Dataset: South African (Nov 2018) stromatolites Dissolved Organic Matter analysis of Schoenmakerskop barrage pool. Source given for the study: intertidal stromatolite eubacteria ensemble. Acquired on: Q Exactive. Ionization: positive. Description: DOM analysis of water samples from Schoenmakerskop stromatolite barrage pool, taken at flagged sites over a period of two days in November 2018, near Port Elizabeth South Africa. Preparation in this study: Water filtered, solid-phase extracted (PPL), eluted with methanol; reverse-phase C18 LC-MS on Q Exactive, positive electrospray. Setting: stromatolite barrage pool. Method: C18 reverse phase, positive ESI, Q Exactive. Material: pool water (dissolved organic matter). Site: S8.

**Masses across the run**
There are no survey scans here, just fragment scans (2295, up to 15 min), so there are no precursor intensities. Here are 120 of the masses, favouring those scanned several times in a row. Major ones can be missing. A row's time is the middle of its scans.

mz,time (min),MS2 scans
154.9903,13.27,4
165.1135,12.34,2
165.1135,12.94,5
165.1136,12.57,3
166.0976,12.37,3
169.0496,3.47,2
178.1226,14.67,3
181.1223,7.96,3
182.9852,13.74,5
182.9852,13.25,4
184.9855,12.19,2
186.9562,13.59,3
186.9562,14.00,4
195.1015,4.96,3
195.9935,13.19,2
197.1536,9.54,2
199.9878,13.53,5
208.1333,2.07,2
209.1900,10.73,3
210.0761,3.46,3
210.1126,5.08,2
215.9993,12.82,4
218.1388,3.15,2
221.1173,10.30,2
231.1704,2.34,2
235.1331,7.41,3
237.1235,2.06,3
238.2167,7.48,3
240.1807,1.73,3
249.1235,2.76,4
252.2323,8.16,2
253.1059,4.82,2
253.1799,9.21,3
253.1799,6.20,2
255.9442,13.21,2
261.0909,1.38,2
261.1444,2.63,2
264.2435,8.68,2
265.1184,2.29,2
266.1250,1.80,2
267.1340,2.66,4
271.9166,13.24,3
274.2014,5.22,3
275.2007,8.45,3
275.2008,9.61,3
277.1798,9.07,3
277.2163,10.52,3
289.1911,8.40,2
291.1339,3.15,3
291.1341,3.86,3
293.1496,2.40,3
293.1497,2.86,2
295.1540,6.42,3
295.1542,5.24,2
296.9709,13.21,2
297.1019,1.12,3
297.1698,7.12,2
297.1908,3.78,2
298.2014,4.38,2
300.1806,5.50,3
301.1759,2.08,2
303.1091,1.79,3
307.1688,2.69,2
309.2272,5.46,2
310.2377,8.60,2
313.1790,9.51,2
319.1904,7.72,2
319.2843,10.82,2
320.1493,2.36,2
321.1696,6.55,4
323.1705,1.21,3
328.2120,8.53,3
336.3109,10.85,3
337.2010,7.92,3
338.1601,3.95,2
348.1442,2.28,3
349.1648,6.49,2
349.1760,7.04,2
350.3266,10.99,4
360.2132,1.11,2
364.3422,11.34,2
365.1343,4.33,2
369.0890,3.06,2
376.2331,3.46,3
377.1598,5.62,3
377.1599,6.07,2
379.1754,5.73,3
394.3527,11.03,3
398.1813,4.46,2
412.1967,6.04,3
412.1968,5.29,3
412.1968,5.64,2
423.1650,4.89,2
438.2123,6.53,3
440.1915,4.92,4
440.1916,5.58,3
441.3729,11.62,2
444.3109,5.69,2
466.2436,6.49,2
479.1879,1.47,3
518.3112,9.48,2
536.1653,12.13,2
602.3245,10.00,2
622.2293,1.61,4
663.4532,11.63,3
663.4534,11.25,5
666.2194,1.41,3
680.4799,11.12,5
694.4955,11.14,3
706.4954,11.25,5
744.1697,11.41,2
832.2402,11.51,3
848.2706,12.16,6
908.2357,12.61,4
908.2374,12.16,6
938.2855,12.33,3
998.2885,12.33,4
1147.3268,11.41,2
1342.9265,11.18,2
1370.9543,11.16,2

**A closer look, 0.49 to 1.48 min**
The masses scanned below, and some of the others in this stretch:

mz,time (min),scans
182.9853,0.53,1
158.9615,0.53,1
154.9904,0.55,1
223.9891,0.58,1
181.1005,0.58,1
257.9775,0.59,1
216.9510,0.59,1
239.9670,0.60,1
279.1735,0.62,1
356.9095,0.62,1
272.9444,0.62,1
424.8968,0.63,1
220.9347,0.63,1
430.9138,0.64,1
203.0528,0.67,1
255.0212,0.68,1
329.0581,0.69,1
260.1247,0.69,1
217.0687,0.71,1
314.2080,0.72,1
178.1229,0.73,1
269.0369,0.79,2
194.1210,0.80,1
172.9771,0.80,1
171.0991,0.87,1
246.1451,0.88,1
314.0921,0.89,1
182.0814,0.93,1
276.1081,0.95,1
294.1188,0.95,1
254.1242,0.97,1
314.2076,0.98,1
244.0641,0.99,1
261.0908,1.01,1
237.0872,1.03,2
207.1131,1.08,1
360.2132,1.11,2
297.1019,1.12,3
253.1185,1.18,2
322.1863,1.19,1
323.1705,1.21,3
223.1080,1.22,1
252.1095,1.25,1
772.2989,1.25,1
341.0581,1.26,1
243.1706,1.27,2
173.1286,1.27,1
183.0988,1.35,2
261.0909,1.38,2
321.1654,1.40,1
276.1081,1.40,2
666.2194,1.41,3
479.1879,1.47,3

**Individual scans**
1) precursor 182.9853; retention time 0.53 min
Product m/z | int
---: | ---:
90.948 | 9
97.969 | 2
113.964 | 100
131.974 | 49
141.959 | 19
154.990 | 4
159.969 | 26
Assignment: Reads as inorganic or metal-containing ion.

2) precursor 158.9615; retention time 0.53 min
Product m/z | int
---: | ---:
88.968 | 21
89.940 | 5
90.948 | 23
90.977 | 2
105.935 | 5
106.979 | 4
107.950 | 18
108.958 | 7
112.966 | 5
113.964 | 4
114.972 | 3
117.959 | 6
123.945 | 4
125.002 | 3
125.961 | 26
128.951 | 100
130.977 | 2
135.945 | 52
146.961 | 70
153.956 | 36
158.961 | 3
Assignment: Reads as salt cluster ion.

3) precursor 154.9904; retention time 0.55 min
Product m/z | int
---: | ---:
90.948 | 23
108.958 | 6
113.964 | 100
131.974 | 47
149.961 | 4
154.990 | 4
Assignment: Reads as inorganic or metal-containing ion.

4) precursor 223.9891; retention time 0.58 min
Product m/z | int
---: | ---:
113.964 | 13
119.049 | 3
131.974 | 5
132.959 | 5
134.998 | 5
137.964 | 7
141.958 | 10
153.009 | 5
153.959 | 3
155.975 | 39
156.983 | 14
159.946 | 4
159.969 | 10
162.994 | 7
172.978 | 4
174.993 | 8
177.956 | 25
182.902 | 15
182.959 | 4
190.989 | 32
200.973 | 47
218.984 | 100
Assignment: Reads as inorganic or metal-containing ion.

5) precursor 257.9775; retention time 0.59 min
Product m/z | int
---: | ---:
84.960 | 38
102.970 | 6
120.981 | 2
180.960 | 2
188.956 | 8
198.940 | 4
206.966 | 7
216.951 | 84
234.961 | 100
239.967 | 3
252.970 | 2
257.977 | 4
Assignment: Reads as inorganic or metal-containing ion.

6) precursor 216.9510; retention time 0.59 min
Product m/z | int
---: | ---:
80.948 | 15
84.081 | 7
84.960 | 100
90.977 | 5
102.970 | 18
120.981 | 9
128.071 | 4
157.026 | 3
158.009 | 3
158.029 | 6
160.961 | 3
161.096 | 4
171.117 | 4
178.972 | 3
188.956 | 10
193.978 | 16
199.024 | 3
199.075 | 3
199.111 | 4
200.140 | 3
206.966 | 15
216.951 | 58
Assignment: Reads as inorganic or metal-containing ion.

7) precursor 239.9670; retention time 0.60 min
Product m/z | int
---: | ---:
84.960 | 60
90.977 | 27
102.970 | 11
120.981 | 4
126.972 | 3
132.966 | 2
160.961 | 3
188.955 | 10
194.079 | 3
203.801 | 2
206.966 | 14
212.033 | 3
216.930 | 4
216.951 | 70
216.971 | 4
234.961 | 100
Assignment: Reads as inorganic or metal-containing ion.

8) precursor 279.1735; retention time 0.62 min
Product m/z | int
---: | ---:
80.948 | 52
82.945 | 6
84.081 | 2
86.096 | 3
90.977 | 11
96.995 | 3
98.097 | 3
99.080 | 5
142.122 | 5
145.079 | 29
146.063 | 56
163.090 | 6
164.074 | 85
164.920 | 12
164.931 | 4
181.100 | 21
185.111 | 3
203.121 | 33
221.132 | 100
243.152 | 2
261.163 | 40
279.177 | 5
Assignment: Ion formula probably C12H27N2O3S+.
Peaks: m/z 99.080 C6H11O+ | m/z 142.122 C8H16NO+ | m/z 145.079 C6H13N2S+ | m/z 146.063 C6H12NOS+ | m/z 163.090 C6H15N2OS+ | m/z 164.074 C6H14NO2S+ | m/z 181.100 C6H17N2O2S+ (C6H10O lost) | m/z 203.121 C9H19N2OS+ (C3H8O2 lost) | m/z 221.132 C9H21N2O2S+ (C3H6O lost) | m/z 261.163 C12H25N2O2S+ (H2O lost) | m/z 279.177 precursor

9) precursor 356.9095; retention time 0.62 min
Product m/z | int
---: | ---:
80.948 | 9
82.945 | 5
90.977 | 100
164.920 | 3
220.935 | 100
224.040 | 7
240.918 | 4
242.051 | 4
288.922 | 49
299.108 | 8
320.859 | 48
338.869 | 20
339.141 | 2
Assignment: Reads as inorganic or metal-containing ion.

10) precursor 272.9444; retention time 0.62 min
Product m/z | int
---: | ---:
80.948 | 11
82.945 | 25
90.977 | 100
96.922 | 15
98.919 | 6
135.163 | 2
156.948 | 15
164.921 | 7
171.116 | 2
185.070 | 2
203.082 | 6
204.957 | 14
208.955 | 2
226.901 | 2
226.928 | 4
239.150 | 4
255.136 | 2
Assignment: Reads as inorganic or metal-containing ion.

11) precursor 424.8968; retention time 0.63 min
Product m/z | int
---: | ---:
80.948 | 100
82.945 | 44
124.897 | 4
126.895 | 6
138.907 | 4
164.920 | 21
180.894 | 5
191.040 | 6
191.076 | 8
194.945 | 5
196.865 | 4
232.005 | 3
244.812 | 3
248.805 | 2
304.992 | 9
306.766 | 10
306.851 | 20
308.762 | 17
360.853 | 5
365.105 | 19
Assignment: Reads as inorganic or metal-containing ion.

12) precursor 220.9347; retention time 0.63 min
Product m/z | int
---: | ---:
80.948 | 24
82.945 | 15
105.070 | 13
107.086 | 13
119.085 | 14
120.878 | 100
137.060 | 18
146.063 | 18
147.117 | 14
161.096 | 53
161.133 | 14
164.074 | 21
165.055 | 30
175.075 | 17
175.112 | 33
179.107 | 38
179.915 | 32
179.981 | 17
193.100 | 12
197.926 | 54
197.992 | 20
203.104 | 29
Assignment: Reads as inorganic or metal-containing ion. This scan alone may not settle the call.

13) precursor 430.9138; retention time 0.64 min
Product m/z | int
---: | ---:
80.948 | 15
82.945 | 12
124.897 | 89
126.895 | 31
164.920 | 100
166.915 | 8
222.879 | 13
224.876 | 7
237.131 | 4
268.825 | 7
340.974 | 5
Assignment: Reads as salt cluster ion.

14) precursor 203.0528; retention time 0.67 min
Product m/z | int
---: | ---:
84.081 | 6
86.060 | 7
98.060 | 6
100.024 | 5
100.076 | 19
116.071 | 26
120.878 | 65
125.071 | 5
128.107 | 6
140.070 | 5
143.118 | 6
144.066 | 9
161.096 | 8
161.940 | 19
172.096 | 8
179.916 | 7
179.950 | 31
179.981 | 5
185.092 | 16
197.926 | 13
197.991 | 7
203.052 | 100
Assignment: Ion formula probably C6H12NaO6+. The call may need more than this one scan. Some main peaks are unassigned, so the spectrum may be mixed.

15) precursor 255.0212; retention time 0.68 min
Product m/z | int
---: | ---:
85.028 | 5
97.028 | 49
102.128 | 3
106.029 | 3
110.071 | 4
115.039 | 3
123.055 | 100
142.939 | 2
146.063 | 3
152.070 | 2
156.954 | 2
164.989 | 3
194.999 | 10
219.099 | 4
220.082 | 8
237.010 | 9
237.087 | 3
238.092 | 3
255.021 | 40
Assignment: Neutral losses: C2H4O2 to 194.999.

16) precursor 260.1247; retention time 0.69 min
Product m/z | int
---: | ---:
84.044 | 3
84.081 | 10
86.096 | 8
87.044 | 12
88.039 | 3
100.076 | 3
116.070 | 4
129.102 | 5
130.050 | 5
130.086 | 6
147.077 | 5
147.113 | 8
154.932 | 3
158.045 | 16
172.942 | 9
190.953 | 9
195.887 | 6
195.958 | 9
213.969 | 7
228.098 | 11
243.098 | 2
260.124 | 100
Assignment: Neutral losses: NH3 to 243.098, CH4O to 228.098. Fragments with one fitting formula: 158.045 C6H8NO4+, 147.113 C6H15N2O2+, 147.077 C5H11N2O3+, 130.086 C6H12NO2+, 130.050 C5H8NO3+, 129.102 C6H13N2O+, 116.070 C5H10NO2+, 100.076 C5H10NO+, 88.039 C3H6NO2+, 87.044 C4H7O2+, 86.096 C5H12N+, 84.081 C5H10N+, 84.044 C4H6NO+. Often a marker: 86.096 (leucine or isoleucine immonium), 84.081 (lysine or pipecolate immonium), 84.044 (glutamate or glutamine fragment); isomers are possible.

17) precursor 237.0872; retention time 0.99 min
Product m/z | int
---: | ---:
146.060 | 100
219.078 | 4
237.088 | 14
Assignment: The ion is C11H13N2O4+.
Peaks: m/z 146.060 C9H8NO+ (C2H5NO3 lost) | m/z 237.088 precursor
Possible structures for C11H12N2O4 [M+H]+ (probability): 3-(3-hydroxy-2-oxo-2,3-dihydro-1H-indol-3-yl)-alanine, NC(CC1(O)C(=O)Nc2ccccc21)C(=O)O, p=0.34 | O=C(O)C(Cc1c[nH]c2ccc(O)cc12)NO, p=0.06 | Formylkynurenine, NC(CC(=O)c1ccccc1NC=O)C(=O)O, p=0.04 | other, p=0.56

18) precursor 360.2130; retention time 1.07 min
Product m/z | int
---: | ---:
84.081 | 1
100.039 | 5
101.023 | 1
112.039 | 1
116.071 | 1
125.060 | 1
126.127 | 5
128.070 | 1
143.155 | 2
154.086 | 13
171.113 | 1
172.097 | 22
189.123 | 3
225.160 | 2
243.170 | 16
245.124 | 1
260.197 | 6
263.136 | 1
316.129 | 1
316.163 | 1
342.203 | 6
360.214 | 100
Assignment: The ion is C16H30N3O6+.
Peaks: m/z 84.081 C5H10N+ | m/z 100.039 C4H6NO2+ | m/z 101.023 C4H5O3+ | m/z 112.039 C5H6NO2+ | m/z 116.071 C5H10NO2+ | m/z 125.060 C7H9O2+ | m/z 126.127 C8H16N+ | m/z 128.070 C6H10NO2+ | m/z 143.155 C8H19N2+ | m/z 154.086 C8H12NO2+ | m/z 171.113 C8H15N2O2+ | m/z 172.097 C8H14NO3+ | m/z 189.123 C8H17N2O3+ | m/z 225.160 C12H21N2O2+ | m/z 243.170 C12H23N2O3+ | m/z 260.197 C12H26N3O3+ | m/z 342.203 C16H28N3O5+ (H2O lost) | m/z 360.214 precursor

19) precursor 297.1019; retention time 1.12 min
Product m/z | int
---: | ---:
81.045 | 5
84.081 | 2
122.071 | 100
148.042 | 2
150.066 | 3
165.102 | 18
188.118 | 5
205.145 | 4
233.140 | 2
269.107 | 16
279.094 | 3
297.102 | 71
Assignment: The ion is C12H17N4O3S+.
Peaks: m/z 81.045 C4H5N2+ | m/z 122.071 C6H8N3+ | m/z 165.102 C9H13N2O+ | m/z 188.118 C11H14N3+ | m/z 205.145 C11H17N4+ (CO3S lost) | m/z 269.107 C11H17N4O2S+ (CO lost) | m/z 297.102 precursor

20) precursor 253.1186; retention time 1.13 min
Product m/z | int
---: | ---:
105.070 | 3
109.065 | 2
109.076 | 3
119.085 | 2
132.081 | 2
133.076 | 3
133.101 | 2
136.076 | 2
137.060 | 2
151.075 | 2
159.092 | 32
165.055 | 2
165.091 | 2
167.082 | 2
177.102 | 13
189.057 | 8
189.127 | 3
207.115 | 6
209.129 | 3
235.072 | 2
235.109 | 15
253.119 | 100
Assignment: The ion is C12H17N2O4+.
Peaks: m/z 105.070 C8H9+ | m/z 109.065 C7H9O+ | m/z 109.076 C6H9N2+ | m/z 119.085 C9H11+ | m/z 132.081 C9H10N+ | m/z 133.076 C8H9N2+ | m/z 136.076 C8H10NO+ | m/z 137.060 C8H9O2+ | m/z 151.075 C9H11O2+ | m/z 159.092 C10H11N2+ (C2H6O4 lost) | m/z 165.055 C9H9O3+ (C3H8N2O lost) | m/z 165.091 C10H13O2+ (C2H4N2O2 lost) | m/z 167.082 C8H11N2O2+ (C4H6O2 lost) | m/z 177.102 C10H13N2O+ (C2H4O3 lost) | m/z 209.129 C11H17N2O2+ (CO2 lost) | m/z 253.119 precursor

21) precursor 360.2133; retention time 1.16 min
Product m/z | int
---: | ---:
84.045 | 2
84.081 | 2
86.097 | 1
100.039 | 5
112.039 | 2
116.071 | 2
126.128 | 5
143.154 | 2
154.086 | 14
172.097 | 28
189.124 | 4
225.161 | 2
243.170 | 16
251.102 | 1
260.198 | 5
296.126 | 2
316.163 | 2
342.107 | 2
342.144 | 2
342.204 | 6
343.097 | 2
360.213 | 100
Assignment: The ion is C16H30N3O6+.
Peaks: m/z 84.045 C4H6NO+ | m/z 84.081 C5H10N+ | m/z 86.097 C5H12N+ | m/z 100.039 C4H6NO2+ | m/z 112.039 C5H6NO2+ | m/z 116.071 C5H10NO2+ | m/z 126.128 C8H16N+ | m/z 143.154 C8H19N2+ | m/z 154.086 C8H12NO2+ | m/z 172.097 C8H14NO3+ | m/z 189.124 C8H17N2O3+ | m/z 225.161 C12H21N2O2+ | m/z 243.170 C12H23N2O3+ | m/z 360.213 precursor

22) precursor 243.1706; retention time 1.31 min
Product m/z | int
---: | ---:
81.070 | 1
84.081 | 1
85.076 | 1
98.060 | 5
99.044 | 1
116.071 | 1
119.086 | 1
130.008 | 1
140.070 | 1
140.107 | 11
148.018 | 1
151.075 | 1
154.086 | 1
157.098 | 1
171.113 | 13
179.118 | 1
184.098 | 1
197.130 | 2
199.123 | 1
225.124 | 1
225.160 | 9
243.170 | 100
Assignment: The ion is C12H23N2O3+.
Peaks: m/z 81.070 C6H9+ | m/z 84.081 C5H10N+ | m/z 85.076 C4H9N2+ | m/z 98.060 C5H8NO+ | m/z 99.044 C5H7O2+ | m/z 116.071 C5H10NO2+ | m/z 119.086 C9H11+ | m/z 140.070 C7H10NO2+ | m/z 140.107 C8H14NO+ | m/z 151.075 C9H11O2+ | m/z 154.086 C8H12NO2+ (C4H11NO lost) | m/z 157.098 C7H13N2O2+ (C5H10O lost) | m/z 171.113 C8H15N2O2+ (C4H8O lost) | m/z 179.118 C10H15N2O+ | m/z 184.098 C9H14NO3+ (C3H9N lost) | m/z 225.160 C12H21N2O2+ (H2O lost) | m/z 243.170 precursor

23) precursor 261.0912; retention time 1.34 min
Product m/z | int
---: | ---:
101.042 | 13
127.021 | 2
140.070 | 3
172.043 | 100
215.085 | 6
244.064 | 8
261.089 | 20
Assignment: C10H17N2O4S+; most likely C10H16N2O4S as [M+H]+. No structure assigned.
Peaks: m/z 101.042 C5H9S+ | m/z 172.043 C7H10NO2S+ (C3H7NO2 lost) | m/z 215.085 C9H15N2O2S+ (CH2O2 lost) | m/z 244.064 C10H14NO4S+ (NH3 lost) | m/z 261.089 precursor

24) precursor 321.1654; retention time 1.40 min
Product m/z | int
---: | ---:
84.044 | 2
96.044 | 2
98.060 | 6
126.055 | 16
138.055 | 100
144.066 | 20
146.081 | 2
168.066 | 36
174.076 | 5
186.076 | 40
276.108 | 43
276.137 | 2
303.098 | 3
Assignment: The ion is C13H25N2O7+. Likely class: Organooxygen compounds.
Peaks: m/z 98.060 C5H8NO+ | m/z 126.055 C6H8NO2+ | m/z 138.055 C7H8NO2+ | m/z 144.066 C6H10NO3+ | m/z 168.066 C8H10NO3+ | m/z 174.076 C7H12NO4+ | m/z 186.076 C8H12NO4+ | m/z 276.108 C11H18NO7+ (C2H7N lost)

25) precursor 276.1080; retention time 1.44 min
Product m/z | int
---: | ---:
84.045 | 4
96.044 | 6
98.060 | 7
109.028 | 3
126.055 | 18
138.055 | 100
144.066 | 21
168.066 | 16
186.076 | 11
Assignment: The ion is C11H18NO7+.
Peaks: m/z 84.045 C4H6NO+ | m/z 96.044 C5H6NO+ | m/z 98.060 C5H8NO+ | m/z 126.055 C6H8NO2+ | m/z 138.055 C7H8NO2+ | m/z 144.066 C6H10NO3+ | m/z 168.066 C8H10NO3+ | m/z 186.076 C8H12NO4+ (C3H6O3 lost)

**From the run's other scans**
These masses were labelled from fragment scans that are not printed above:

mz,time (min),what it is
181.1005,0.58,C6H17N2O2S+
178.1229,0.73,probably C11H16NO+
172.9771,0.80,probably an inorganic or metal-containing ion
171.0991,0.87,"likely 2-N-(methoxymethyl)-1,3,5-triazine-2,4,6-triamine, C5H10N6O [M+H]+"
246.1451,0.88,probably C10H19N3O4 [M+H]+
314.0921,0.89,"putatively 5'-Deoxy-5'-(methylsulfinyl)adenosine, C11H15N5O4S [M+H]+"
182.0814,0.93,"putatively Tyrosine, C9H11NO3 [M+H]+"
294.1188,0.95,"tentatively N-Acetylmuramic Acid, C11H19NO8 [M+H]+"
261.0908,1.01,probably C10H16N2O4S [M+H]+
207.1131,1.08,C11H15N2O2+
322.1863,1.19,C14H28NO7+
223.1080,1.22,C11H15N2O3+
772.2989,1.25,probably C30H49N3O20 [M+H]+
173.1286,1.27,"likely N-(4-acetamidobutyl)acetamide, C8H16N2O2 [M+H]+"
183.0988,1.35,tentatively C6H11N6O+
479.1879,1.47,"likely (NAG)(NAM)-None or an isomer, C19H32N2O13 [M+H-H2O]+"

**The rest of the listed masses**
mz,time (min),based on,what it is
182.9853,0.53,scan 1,probably an inorganic or metal-containing ion
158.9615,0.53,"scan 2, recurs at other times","probably a salt cluster ion (perhaps background, or a peak's tail)"
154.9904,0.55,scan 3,probably an inorganic or metal-containing ion
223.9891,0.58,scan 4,probably an inorganic or metal-containing ion
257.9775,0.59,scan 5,probably an inorganic or metal-containing ion
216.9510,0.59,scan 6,probably an inorganic or metal-containing ion
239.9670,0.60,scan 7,probably an inorganic or metal-containing ion
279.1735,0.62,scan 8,tentatively C12H27N2O3S+
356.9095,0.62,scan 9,probably an inorganic or metal-containing ion
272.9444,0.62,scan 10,probably an inorganic or metal-containing ion
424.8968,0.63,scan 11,probably an inorganic or metal-containing ion
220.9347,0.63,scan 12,probably an inorganic or metal-containing ion
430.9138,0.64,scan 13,probably a salt cluster ion
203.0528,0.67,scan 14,tentatively C6H12NaO6+ (the spectrum may be mixed)
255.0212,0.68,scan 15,unknown
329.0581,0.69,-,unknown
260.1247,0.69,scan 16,unknown
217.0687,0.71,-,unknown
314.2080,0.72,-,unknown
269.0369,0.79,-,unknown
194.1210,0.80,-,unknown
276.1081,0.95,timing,probably [M+H-H2O]+ of the molecule that gives 294.1188 (tentatively N-Acetylmuramic Acid)
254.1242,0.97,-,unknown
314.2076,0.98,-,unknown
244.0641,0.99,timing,probably [M+H-NH3]+ of the molecule that gives 261.0908 (C10H16N2O4S)
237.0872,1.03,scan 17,C11H13N2O4+
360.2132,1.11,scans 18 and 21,C16H30N3O6+
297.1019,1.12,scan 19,C12H17N4O3S+
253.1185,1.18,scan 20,C12H17N2O4+
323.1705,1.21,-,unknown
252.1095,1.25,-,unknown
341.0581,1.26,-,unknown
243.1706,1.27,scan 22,C12H23N2O3+
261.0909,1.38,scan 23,probably C10H16N2O4S [M+H]+
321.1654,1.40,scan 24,C13H25N2O7+
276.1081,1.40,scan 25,C11H18NO7+
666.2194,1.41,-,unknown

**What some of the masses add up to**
- At 0.95 min, 2 masses probably come from one molecule, tentatively N-Acetylmuramic Acid (C11H19NO8): 294.1188 [M+H]+ and 276.1081 [M+H-H2O]+.
- At 1.01 min, 2 masses probably come from one molecule, C10H16N2O4S: 261.0908 [M+H]+ and 244.0641 [M+H-NH3]+.